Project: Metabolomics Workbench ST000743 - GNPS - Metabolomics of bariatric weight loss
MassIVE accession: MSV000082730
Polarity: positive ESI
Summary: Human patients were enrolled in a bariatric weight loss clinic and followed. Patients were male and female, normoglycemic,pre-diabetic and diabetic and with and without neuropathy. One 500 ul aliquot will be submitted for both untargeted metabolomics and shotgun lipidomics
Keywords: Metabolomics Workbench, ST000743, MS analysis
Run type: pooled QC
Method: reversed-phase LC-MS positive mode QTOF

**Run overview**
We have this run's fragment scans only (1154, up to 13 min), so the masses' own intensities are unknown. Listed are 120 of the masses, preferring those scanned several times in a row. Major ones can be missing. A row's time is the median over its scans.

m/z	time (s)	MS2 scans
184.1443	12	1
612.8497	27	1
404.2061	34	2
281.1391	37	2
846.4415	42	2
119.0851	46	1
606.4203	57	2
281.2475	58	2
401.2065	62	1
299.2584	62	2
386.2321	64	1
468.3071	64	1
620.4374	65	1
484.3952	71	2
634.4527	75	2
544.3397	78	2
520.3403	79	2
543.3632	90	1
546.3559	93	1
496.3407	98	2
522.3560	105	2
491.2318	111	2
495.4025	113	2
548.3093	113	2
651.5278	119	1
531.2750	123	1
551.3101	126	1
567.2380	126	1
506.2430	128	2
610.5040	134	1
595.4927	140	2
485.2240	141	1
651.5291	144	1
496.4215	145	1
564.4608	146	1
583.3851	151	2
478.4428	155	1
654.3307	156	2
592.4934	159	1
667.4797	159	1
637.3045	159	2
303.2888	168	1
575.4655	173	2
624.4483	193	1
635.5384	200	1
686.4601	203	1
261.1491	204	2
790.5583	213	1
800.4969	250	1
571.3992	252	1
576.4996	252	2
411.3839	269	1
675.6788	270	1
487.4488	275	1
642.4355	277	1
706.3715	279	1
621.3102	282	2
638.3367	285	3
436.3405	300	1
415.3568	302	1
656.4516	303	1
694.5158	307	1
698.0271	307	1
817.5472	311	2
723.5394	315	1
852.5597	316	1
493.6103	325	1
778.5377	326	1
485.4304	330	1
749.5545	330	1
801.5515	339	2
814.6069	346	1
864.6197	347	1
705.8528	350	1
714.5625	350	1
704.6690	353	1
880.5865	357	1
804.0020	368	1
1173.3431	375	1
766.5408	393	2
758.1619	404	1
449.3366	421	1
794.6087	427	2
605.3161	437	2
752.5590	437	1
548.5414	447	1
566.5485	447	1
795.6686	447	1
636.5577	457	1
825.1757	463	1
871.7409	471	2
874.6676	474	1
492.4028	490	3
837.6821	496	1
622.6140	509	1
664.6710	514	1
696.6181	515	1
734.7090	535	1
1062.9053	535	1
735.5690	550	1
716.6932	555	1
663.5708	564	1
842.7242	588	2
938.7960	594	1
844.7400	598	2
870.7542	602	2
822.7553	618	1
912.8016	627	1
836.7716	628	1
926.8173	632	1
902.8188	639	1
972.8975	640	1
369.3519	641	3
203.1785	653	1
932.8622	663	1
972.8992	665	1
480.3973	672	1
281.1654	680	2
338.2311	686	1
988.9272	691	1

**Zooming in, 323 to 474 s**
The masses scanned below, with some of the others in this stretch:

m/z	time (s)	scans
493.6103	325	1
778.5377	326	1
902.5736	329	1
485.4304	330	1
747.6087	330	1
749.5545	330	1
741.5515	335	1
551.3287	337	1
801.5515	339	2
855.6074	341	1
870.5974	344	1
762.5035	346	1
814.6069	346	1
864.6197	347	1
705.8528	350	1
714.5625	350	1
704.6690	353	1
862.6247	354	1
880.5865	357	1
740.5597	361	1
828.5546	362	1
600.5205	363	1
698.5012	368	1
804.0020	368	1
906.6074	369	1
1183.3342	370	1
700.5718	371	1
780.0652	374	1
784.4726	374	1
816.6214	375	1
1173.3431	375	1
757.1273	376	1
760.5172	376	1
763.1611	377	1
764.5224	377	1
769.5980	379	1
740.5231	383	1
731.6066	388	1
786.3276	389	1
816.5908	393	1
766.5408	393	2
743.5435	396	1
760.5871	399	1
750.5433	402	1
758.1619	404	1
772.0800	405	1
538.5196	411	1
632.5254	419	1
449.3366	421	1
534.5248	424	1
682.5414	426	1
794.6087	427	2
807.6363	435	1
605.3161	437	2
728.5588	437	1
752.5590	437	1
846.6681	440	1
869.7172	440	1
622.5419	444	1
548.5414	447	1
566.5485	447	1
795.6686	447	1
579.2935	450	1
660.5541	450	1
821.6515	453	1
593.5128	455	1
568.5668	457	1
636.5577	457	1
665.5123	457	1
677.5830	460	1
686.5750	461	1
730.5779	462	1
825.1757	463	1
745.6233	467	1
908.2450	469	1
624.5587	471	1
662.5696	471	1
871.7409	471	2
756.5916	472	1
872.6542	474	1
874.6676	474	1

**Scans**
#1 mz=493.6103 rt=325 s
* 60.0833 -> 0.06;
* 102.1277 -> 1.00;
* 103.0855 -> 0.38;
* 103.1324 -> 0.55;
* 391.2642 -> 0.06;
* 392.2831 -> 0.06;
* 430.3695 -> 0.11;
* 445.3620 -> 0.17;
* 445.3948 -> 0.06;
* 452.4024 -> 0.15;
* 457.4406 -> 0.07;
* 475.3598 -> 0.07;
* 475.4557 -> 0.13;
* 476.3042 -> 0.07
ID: Low-mass fragments fit 103.0855 C4H11N2O+, 102.1277 C6H16N+.

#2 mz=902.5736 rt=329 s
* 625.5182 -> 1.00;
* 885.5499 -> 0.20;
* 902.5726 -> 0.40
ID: C47H85NO13P+; most likely C47H81O13P as [M+NH4]+. No structure assigned. Class: Glycerophospholipids.
Annotated peaks:
885.5499 C47H82O13P+ (NH3 lost)
902.5726 precursor

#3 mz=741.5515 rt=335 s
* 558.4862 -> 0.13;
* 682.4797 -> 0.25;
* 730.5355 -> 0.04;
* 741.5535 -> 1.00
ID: C39H79N2NaO7P+; most likely C39H79N2O7P as [M+Na]+. No structure assigned. Class: Sphingolipids.
Annotated peaks:
682.4797 C36H70NNaO7P+ (C3H9N lost)
741.5535 precursor

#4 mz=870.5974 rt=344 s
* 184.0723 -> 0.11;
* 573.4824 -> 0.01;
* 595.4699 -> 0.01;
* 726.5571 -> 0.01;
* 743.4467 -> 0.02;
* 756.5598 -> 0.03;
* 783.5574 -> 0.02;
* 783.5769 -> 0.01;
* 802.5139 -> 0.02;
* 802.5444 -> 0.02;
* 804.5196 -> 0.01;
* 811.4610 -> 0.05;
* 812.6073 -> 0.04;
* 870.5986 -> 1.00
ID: The ion is best explained as C51H85NO8P+.
Annotated peaks:
184.0723 C5H15NO4P+
726.5571 C45H77NO4P+ (C6H8O4 lost)
743.4467 C42H66NO8P+•
756.5598 C50H77O3P+•
802.5444 C47H79O8P+•
812.6073 C50H85O6P+•
870.5986 precursor

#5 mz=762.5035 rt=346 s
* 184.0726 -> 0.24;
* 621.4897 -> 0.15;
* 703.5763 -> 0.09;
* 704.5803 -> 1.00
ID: Ion formula C43H73NO8P+; adduct and structure open.

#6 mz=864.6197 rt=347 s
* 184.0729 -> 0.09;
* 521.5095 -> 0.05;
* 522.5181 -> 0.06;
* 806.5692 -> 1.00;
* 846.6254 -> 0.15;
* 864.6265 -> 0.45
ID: Ion formula probably C46H88NO13+. The selected precursor is its M+2 isotope peak.

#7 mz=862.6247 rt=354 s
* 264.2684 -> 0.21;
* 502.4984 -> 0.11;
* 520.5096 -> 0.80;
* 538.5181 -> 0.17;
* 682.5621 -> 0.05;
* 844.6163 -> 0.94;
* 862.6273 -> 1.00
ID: Lipid Hex2Cer 18:1;O2/16:0 (C46H87NO13, [M+H]+), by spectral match. Belongs to dihexosylceramide.
Annotated peaks:
264.2684 C18H34N+
502.4984 C34H64NO+
520.5096 C34H66NO2+
538.5181 C34H68NO3+
682.5621 C40H76NO7+ (C6H12O6 lost)
844.6163 C46H86NO12+ (H2O lost)
862.6273 precursor

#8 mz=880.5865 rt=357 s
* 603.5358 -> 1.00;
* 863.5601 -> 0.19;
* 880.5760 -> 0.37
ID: Ion formula C45H87NO13P+; adduct and structure open. Class: Glycerophospholipids.
Annotated peaks:
863.5601 C45H84O13P+ (NH3 lost)

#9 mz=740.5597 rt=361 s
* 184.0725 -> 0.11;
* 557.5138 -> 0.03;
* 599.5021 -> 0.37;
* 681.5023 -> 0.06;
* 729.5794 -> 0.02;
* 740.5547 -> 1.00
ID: Ion formula C42H79NO7P+; adduct and structure open.
Annotated peaks:
184.0725 C5H15NO4P+
599.5021 C39H67O4+
740.5547 precursor

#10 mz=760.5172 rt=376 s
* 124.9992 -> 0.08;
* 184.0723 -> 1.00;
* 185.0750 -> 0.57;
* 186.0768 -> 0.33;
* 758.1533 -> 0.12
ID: Lipid PS 34:2 (C40H74NO10P, [M+H]+); chains and positions are not fixed.

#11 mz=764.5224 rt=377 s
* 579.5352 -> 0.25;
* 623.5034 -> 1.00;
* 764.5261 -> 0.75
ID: Ion formula C43H75NO8P+; adduct and structure open. Class: Glycerophospholipids.
Annotated peaks:
579.5352 C37H71O4+ (C6H4NO4P lost)
623.5034 C41H67O4+ (C2H8NO4P lost)
764.5261 precursor

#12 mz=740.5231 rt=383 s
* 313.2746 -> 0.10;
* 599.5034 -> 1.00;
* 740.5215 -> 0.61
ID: Ion formula C41H75NO8P+; adduct and structure open. Class: Glycerophospholipids.
Annotated peaks:
313.2746 C19H37O3+
599.5034 C39H67O4+ (C2H8NO4P lost)
740.5215 precursor

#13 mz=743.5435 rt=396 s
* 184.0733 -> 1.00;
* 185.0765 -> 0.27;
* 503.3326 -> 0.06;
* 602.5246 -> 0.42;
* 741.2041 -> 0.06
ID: Ion formula probably C41H77NO8P+. The selected precursor is its M+1 isotope peak.

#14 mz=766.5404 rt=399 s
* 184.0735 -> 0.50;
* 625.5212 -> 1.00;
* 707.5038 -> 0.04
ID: Ion formula C43H77NO8P+; adduct and structure open. Class: Glycerophospholipids.
Annotated peaks:
184.0735 C5H15NO4P+
625.5212 C41H69O4+ (C2H8NO4P lost)
707.5038 C41H72O7P+ (C2H5NO lost)

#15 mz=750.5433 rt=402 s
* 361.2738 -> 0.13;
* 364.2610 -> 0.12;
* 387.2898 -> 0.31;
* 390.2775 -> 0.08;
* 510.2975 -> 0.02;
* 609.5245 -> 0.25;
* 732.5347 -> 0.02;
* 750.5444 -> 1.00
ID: C43H77NO7P+; most likely C43H76NO7P as [M+H]+. No structure assigned. Class: Glycerophospholipids.
Annotated peaks:
361.2738 C23H37O3+
387.2898 C25H39O3+
510.2975 C27H45NO6P+
609.5245 C41H69O3+ (C2H8NO4P lost)
732.5347 C43H75NO6P+ (H2O lost)
750.5444 precursor

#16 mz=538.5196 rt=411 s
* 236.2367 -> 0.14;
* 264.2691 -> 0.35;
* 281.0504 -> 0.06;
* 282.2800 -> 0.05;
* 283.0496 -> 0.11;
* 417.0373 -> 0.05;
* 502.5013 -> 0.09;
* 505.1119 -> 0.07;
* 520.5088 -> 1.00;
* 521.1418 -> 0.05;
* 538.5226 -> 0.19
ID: Cer 34:1;O2, C34H67NO3, [M+H]+; ceramide by its class-specific fragments.
Annotated peaks:
236.2367 C16H30N+
264.2691 C18H34N+
282.2800 C18H36NO+
520.5088 C34H66NO2+ (H2O lost)
538.5226 precursor

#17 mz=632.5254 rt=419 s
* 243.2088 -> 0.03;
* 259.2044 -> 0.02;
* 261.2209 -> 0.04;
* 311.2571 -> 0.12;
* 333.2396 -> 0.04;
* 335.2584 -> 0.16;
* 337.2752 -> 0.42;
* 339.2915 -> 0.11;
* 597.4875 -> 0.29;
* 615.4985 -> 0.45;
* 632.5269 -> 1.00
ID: Ion formula C39H70NO5+; adduct and structure open. Class: Glycerolipids.
Annotated peaks:
243.2088 C18H27+
259.2044 C18H27O+
261.2209 C18H29O+
311.2571 C19H35O3+
335.2584 C21H35O3+
337.2752 C24H35N+•
339.2915 C24H37N+•
597.4875 C39H65O4+ (H2O + NH3 lost)
615.4985 C39H67O5+ (NH3 lost)
632.5269 precursor

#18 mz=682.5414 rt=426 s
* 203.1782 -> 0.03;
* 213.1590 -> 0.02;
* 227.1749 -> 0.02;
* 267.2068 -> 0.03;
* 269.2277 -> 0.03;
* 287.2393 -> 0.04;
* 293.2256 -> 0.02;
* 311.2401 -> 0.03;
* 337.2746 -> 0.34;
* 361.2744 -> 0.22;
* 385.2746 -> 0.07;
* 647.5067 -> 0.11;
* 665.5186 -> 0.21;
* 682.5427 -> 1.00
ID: Fragments are those of a diacylglycerol. Mass fits DG 40:8, C43H68O5, as [M+NH4]+.
Annotated peaks:
203.1782 C15H23+
293.2256 C22H29+
337.2746 C21H37O3+
361.2744 C23H37O3+
385.2746 C25H37O3+
682.5427 precursor

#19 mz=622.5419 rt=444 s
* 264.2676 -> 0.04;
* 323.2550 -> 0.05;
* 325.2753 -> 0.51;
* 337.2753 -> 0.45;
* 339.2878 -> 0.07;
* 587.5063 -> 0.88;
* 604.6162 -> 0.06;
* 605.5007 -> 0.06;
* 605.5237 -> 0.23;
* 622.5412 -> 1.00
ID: The ion is best explained as C38H72NO5+.
Annotated peaks:
264.2676 C18H34N+
325.2753 C23H35N+•
337.2753 C24H35N+•
339.2878 C21H39O3+
622.5412 precursor

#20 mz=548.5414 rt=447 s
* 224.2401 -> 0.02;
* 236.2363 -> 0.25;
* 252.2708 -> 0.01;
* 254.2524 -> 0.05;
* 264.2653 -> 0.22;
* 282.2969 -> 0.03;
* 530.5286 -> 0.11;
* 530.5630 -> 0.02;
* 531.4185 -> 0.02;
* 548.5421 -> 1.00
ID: Ion formula probably C36H70NO2+. Another ion of the same compound would help confirm this.
Annotated peaks:
236.2363 C16H30N+
530.5286 C36H68NO+ (H2O lost)
548.5421 precursor

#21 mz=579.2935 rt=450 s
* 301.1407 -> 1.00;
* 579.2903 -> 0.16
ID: Ion formula C32H44NaO8+; adduct and structure open.
Annotated peaks:
301.1407 C16H22NaO4+
579.2903 precursor

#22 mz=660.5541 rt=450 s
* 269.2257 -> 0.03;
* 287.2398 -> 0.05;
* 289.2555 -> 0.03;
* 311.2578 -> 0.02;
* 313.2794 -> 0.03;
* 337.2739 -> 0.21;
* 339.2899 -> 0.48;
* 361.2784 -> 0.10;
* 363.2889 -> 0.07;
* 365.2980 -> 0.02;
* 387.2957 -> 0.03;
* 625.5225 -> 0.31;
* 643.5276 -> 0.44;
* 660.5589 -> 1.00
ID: Level 3: DG 38:5 | C41H70O5 | [M+NH4]+.
Annotated peaks:
269.2257 C20H29+
311.2578 C19H35O3+
337.2739 C21H37O3+
339.2899 C21H39O3+
363.2889 C23H39O3+
643.5276 C41H71O5+ (NH3 lost)
660.5589 precursor

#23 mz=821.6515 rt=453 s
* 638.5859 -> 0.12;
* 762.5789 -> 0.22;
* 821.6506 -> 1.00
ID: C46H91N2NaO6P+; most likely C46H91N2O6P as [M+Na]+. No structure assigned. Class: Sphingolipids.
Annotated peaks:
762.5789 C43H82NNaO6P+ (C3H9N lost)
821.6506 precursor

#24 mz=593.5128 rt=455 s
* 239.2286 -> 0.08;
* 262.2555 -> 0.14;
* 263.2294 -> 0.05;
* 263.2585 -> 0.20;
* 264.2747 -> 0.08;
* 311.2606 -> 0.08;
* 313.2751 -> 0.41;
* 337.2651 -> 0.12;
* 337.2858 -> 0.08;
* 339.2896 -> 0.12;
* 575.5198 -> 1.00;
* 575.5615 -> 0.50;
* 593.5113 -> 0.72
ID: Ion formula probably C37H69O5+. This scan alone may not settle the call. Much of the strong signal is not assigned to this ion.

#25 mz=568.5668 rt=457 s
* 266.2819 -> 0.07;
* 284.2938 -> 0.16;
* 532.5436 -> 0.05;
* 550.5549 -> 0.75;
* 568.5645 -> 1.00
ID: [M+H]+ of Cer 36:0;O2, C36H73NO3; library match, given at the level the spectrum supports. Class: ceramide.
Annotated peaks:
284.2938 C18H38NO+
532.5436 C36H70NO+ (2 H2O lost)
550.5549 C36H72NO2+ (H2O lost)
568.5645 precursor

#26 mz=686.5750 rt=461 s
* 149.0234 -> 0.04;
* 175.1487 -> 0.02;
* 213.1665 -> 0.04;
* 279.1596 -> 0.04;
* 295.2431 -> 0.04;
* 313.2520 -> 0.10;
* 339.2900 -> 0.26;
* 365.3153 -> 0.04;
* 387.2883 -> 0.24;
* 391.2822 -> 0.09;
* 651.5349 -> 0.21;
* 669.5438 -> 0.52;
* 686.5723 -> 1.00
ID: DG 18:1_22:5, C43H72O5, [M+NH4]+; diacylglycerol by its class-specific fragments.
Annotated peaks:
149.0234 C8H5O3+
175.1487 C13H19+
279.1596 C16H23O4+
295.2431 C22H31+
313.2520 C22H33O+
339.2900 C21H39O3+
387.2883 C25H39O3+
391.2822 C24H39O4+
651.5349 C43H71O4+ (H2O + NH3 lost)
669.5438 C43H73O5+ (NH3 lost)
686.5723 precursor

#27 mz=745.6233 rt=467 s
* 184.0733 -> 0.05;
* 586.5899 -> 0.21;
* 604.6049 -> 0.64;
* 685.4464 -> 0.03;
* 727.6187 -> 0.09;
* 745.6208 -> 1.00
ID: Ion formula C42H86N2O6P+; adduct and structure open. Class: Organic phosphoric acids and derivatives.
Annotated peaks:
184.0733 C5H15NO4P+
586.5899 C40H76NO+
745.6208 precursor

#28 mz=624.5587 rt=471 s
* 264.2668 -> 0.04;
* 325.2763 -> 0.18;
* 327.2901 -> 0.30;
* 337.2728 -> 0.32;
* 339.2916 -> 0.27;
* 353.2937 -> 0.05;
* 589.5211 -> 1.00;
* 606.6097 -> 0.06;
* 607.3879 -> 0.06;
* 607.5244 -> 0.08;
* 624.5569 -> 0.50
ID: Ion formula C38H74NO5+; adduct and structure open. Class: Glycerolipids.
Annotated peaks:
264.2668 C18H34N+
325.2763 C23H35N+•
327.2901 C20H39O3+
337.2728 C21H37O3+
339.2916 C24H37N+•
589.5211 C38H69O4+ (H2O + NH3 lost)
624.5569 precursor

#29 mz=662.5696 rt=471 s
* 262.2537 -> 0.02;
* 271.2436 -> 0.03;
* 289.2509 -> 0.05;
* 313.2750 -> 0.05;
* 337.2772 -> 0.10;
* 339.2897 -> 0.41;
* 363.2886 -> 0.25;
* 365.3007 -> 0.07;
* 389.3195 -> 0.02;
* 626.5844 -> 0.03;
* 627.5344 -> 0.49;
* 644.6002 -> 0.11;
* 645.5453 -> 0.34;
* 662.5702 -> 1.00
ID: Ion formula C41H76NO5+; adduct and structure open. Class: Glycerolipids.
Annotated peaks:
262.2537 C18H32N+
289.2509 C20H33O+
337.2772 C24H35N+•
339.2897 C21H39O3+
363.2886 C23H39O3+
627.5344 C41H71O4+ (H2O + NH3 lost)
645.5453 C41H73O5+ (NH3 lost)
662.5702 precursor

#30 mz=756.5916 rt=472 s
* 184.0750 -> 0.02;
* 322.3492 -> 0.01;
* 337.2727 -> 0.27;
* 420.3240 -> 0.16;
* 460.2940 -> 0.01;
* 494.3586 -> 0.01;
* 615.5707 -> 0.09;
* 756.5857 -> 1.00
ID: Ion formula C43H83NO7P+; adduct and structure open. Class: Glycerophospholipids.
Annotated peaks:
184.0750 C12H10NO+
337.2727 C21H37O3+
420.3240 C22H47NO4P+
494.3586 C25H53NO6P+
615.5707 C41H75O3+ (C2H8NO4P lost)
756.5857 precursor

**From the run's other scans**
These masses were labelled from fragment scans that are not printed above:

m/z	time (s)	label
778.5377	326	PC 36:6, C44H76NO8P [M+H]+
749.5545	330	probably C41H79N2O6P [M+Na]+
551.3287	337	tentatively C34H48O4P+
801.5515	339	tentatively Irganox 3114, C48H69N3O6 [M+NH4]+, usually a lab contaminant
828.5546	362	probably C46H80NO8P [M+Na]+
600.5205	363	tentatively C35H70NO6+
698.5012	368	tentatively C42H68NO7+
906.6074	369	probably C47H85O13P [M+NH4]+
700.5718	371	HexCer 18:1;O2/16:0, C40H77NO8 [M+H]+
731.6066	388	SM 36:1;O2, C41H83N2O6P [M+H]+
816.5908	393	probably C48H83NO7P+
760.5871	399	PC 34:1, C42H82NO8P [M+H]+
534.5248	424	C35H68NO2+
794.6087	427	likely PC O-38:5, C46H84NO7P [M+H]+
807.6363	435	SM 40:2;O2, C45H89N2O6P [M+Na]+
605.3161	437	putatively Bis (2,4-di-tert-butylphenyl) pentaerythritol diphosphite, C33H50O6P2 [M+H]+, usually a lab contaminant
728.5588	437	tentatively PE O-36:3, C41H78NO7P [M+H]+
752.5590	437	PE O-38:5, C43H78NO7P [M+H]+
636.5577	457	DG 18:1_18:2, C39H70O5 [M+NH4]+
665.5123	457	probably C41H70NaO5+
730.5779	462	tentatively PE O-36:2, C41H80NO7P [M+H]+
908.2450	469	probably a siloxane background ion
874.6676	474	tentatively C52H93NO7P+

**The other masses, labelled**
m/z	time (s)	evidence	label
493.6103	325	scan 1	no label
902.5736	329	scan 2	probably C47H81O13P [M+NH4]+
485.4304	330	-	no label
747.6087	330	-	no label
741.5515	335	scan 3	probably C39H79N2O7P [M+Na]+
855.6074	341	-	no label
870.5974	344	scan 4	C51H85NO8P+
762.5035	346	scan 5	probably C43H73NO8P+
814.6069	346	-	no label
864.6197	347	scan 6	perhaps an isotope peak of C46H88NO13+
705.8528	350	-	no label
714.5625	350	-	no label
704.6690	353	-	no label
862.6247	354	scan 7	putatively Hex2Cer 18:1;O2/16:0, C46H87NO13 [M+H]+
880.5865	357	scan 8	C45H87NO13P+
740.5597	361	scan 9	C42H79NO7P+
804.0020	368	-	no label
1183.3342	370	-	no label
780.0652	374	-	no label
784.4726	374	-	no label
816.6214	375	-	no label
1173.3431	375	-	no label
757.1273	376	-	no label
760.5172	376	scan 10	likely PS 34:2, C40H74NO10P [M+H]+
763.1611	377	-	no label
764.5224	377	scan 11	C43H75NO8P+
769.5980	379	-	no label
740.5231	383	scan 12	C41H75NO8P+
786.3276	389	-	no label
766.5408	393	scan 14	C43H77NO8P+
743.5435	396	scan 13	perhaps an isotope peak of C41H77NO8P+
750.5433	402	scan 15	probably C43H76NO7P [M+H]+
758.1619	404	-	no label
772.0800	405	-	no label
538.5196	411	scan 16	Cer 34:1;O2, C34H67NO3 [M+H]+
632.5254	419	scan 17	C39H70NO5+
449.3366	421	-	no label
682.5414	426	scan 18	DG 40:8, C43H68O5 [M+NH4]+
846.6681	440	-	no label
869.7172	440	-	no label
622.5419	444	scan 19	C38H72NO5+
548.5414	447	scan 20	tentatively C36H70NO2+
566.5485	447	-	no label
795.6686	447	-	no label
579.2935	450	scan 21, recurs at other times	C32H44NaO8+ (perhaps background, or a peak's tail)
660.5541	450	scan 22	DG 38:5, C41H70O5 [M+NH4]+
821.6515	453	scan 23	probably C46H91N2O6P [M+Na]+
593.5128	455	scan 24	tentatively C37H69O5+ (the spectrum may be mixed)
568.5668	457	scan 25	putatively Cer 36:0;O2, C36H73NO3 [M+H]+
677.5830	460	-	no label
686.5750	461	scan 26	DG 18:1_22:5, C43H72O5 [M+NH4]+
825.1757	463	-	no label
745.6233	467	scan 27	C42H86N2O6P+
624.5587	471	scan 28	C38H74NO5+
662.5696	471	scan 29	C41H76NO5+
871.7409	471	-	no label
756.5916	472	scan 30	C43H83NO7P+
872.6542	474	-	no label